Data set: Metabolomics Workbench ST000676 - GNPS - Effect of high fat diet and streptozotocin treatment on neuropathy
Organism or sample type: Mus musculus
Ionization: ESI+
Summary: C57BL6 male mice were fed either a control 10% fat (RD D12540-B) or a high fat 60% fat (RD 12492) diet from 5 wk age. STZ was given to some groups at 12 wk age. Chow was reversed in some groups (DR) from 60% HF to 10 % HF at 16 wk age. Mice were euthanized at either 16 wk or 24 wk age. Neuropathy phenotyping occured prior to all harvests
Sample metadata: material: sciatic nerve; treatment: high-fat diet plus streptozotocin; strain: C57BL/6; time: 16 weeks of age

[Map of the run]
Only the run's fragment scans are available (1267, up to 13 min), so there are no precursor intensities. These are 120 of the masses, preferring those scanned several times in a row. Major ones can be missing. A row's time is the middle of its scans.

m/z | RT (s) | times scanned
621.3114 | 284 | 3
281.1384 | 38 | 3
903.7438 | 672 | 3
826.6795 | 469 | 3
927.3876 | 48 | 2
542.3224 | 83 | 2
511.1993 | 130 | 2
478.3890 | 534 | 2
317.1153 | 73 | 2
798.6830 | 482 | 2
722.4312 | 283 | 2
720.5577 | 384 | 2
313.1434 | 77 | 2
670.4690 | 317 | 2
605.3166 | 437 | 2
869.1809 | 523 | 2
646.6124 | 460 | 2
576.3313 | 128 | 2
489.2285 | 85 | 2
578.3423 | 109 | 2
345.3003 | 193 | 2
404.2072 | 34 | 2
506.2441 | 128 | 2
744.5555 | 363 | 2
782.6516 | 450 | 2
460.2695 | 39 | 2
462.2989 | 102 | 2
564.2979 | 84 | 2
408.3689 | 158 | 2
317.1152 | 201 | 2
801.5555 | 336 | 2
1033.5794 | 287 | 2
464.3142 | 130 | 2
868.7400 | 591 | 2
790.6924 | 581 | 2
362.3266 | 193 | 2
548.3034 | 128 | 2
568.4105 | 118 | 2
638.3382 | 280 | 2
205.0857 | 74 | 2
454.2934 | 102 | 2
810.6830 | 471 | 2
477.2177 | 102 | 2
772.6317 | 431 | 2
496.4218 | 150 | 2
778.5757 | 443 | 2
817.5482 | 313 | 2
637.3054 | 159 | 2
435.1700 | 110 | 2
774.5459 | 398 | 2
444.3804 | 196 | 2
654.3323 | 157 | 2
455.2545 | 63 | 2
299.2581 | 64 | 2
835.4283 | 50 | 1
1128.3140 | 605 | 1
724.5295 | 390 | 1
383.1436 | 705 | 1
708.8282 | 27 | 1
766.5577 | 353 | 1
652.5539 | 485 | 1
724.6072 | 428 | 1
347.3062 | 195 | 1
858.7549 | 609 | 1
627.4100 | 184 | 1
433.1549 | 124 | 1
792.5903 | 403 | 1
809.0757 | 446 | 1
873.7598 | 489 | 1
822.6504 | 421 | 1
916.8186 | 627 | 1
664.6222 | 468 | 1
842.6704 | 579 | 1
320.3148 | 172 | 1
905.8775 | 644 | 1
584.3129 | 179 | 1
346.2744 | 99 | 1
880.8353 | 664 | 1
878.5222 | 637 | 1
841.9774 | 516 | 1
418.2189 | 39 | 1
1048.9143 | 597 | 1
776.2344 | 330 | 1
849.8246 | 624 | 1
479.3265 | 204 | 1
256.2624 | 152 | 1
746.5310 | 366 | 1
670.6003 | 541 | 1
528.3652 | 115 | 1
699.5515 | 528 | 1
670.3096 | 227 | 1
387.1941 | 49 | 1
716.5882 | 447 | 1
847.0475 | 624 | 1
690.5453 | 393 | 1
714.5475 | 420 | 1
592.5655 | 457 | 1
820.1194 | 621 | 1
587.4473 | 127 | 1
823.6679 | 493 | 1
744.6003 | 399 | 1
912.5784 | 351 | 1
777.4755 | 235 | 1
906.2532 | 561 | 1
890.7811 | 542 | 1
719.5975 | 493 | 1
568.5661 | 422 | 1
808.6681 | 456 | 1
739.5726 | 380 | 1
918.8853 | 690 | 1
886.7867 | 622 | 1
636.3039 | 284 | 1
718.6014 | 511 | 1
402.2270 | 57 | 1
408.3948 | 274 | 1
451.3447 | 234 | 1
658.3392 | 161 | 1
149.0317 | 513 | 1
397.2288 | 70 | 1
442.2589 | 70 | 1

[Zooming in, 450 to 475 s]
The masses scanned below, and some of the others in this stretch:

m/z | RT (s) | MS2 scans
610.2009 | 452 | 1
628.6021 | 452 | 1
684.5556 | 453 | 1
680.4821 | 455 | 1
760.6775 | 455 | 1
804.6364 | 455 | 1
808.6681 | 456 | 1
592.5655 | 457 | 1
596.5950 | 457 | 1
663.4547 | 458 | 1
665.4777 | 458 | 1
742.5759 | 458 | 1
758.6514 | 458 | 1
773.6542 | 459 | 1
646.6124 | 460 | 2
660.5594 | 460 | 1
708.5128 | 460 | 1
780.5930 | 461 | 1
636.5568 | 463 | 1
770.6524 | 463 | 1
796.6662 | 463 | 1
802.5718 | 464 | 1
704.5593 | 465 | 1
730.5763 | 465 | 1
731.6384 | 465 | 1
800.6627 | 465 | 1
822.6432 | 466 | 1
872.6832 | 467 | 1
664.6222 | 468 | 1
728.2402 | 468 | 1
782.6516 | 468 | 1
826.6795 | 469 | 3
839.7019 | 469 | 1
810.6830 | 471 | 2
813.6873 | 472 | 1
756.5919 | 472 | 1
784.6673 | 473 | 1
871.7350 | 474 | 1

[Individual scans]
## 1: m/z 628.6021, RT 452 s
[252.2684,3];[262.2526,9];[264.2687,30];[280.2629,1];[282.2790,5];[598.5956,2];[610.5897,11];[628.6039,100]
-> Ion formula C42H78NO2+; adduct and structure open. Class: Sphingolipids.

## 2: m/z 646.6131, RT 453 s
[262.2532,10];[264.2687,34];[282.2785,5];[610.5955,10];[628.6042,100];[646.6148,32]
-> Level 3: Cer 42:3;O2 | C42H79NO3 | [M+H]+.

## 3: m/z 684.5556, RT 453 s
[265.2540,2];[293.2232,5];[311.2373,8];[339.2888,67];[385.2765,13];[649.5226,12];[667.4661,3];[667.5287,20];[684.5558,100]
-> Lipid: DG 18:1_22:6 (C43H70O5, [M+NH4]+).

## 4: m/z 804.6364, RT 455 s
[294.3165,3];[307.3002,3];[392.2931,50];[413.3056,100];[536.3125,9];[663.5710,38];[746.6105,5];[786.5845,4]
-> [M+Na]+ of HexCer 40:2;O2, C46H87NO8. This ion alone may not settle the call.

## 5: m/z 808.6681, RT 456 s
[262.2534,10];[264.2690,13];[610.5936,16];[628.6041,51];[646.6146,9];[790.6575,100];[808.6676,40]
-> Ion C48H90NO8+, likely [M+H]+ of C48H89NO8; structure open.

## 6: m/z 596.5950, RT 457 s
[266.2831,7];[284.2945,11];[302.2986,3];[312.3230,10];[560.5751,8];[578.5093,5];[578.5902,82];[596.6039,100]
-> [M+H]+ of Cer 38:0;O2, C38H77NO3; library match, given at the level the spectrum supports.

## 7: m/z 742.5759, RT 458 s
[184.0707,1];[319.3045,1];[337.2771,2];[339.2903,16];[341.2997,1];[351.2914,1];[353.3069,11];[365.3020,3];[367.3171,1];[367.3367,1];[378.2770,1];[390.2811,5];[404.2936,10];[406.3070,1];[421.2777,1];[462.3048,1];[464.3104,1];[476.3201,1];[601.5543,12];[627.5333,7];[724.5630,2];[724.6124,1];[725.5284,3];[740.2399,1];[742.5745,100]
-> Ion C42H81NO7P+, likely [M+H]+ of C42H80NO7P; structure open. Class: Glycerophospholipids.

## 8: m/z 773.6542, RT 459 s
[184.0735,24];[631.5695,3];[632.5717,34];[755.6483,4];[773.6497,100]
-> [M+H]+ of SM 39:1;O2, C44H89N2O6P.

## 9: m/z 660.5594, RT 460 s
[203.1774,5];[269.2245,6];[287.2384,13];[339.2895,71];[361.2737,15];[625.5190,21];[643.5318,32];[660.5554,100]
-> Level 3: DG 18:1_20:4 | C41H70O5 | [M+NH4]+.

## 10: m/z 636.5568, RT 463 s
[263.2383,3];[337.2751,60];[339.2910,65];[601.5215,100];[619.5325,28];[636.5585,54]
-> Ion formula C39H74NO5+; adduct and structure open.

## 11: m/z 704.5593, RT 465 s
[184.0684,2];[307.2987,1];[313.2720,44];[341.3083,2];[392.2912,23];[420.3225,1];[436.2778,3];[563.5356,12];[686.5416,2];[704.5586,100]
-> Ion C39H79NO7P+, likely [M+H]+ of C39H78NO7P; structure open. Class: Glycerophospholipids.

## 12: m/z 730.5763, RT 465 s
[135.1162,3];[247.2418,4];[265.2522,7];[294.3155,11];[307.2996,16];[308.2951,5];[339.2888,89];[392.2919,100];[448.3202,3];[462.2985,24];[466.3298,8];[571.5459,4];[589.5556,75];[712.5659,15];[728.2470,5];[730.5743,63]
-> Ion C41H81NO7P+, likely [M+H]+ of C41H80NO7P; structure open.

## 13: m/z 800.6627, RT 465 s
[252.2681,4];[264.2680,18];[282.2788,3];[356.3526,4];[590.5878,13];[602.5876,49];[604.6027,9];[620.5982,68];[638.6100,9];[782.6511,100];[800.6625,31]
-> Ion C46H90NO9+, likely [M+H]+ of C46H89NO9; structure open.

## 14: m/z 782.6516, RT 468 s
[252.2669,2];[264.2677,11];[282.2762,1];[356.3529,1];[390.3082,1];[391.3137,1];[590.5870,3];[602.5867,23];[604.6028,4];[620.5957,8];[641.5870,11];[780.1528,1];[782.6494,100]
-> Comes out with scan 13, and the two masses fit one molecule, C46H89NO9, as [M+H]+ there and [M+H-H2O]+ here. Going by this scan only: [M+H]+ of HexCer 18:1;O2/22:1, C46H87NO8 (rule-based lipid annotation).

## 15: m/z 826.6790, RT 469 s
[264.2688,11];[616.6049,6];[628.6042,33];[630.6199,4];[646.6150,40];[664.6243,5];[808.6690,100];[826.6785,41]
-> Ion C48H92NO9+, likely [M+H]+ of C48H91NO9; structure open.

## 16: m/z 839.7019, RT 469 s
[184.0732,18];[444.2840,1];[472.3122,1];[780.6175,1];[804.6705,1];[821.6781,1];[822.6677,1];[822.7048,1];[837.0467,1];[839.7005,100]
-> sphingomyelin; SM 44:3;O2; C49H95N2O6P; [M+H]+.

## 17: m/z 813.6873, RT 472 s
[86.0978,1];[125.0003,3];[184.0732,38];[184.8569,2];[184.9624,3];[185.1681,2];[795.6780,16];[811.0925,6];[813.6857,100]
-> Lipid: SM 42:2;O2 (C47H93N2O6P, [M+H]+). Only the total of carbons and double bonds is known.

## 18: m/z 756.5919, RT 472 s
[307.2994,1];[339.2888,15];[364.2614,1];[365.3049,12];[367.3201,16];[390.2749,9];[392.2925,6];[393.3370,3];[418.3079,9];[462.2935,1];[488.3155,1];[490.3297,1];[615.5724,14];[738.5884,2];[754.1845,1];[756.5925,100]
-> Ion C43H83NO7P+, likely [M+H]+ of C43H82NO7P; structure open. Class: Glycerophospholipids.

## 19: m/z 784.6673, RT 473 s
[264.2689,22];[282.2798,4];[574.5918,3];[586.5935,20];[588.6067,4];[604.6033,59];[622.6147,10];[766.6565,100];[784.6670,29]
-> Ion C46H90NO8+, likely [M+H]+ of C46H89NO8; structure open. Class: Sphingolipids.

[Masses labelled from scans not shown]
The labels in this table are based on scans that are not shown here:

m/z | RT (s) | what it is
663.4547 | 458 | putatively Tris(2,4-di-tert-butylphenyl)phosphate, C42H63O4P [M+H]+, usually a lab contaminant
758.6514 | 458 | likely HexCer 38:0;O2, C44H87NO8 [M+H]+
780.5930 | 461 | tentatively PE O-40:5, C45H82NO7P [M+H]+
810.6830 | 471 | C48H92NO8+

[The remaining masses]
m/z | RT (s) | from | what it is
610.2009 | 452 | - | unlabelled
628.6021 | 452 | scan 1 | C42H78NO2+
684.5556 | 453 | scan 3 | DG 18:1_22:6, C43H70O5 [M+NH4]+
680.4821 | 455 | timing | probably [M+NH4]+ of the molecule that gives 663.4547 (putatively Tris(2,4-di-tert-butylphenyl)phosphate), usually a lab contaminant
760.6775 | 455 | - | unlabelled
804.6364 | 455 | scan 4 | likely HexCer 40:2;O2, C46H87NO8 [M+Na]+
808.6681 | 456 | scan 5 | probably C48H89NO8 [M+H]+
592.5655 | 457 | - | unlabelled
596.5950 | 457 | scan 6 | putatively Cer 38:0;O2, C38H77NO3 [M+H]+
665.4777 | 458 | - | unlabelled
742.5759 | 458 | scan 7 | probably C42H80NO7P [M+H]+
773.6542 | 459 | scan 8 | SM 39:1;O2, C44H89N2O6P [M+H]+
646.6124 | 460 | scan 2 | Cer 42:3;O2, C42H79NO3 [M+H]+
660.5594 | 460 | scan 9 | DG 18:1_20:4, C41H70O5 [M+NH4]+
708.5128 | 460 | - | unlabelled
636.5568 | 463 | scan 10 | C39H74NO5+
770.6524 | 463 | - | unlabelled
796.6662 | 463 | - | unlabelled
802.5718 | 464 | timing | probably [M+Na]+ of the molecule that gives 780.5930 (tentatively PE O-40:5)
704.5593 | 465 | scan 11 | probably C39H78NO7P [M+H]+
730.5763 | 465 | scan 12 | probably C41H80NO7P [M+H]+
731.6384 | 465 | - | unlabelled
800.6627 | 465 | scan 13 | probably C46H89NO9 [M+H]+
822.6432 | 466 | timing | probably [M+Na]+ of the molecule that gives 800.6627 (C46H89NO9)
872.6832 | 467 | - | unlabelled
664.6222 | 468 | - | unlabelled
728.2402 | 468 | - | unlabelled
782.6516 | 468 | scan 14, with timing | HexCer 18:1;O2/22:1, C46H87NO8 [M+H]+, though it may just be [M+H-H2O]+ of the molecule that gives 800.6627 (C46H89NO9)
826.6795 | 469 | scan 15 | probably C48H91NO9 [M+H]+
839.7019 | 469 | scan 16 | SM 44:3;O2, C49H95N2O6P [M+H]+
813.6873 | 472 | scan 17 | SM 42:2;O2, C47H93N2O6P [M+H]+
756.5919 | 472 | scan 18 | probably C43H82NO7P [M+H]+
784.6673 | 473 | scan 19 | probably C46H89NO8 [M+H]+
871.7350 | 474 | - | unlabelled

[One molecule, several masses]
- At 458 s, 2 masses probably come from one molecule, putatively Tris(2,4-di-tert-butylphenyl)phosphate (C42H63O4P), usually a lab contaminant: 663.4547 [M+H]+ and 680.4821 [M+NH4]+.
- At 461 s, 2 masses probably come from one molecule, tentatively PE O-40:5 (C45H82NO7P): 780.5930 [M+H]+ and 802.5718 [M+Na]+.
- At 465 s, 2 masses probably come from one molecule, C46H89NO9: 800.6627 [M+H]+ and 822.6432 [M+Na]+.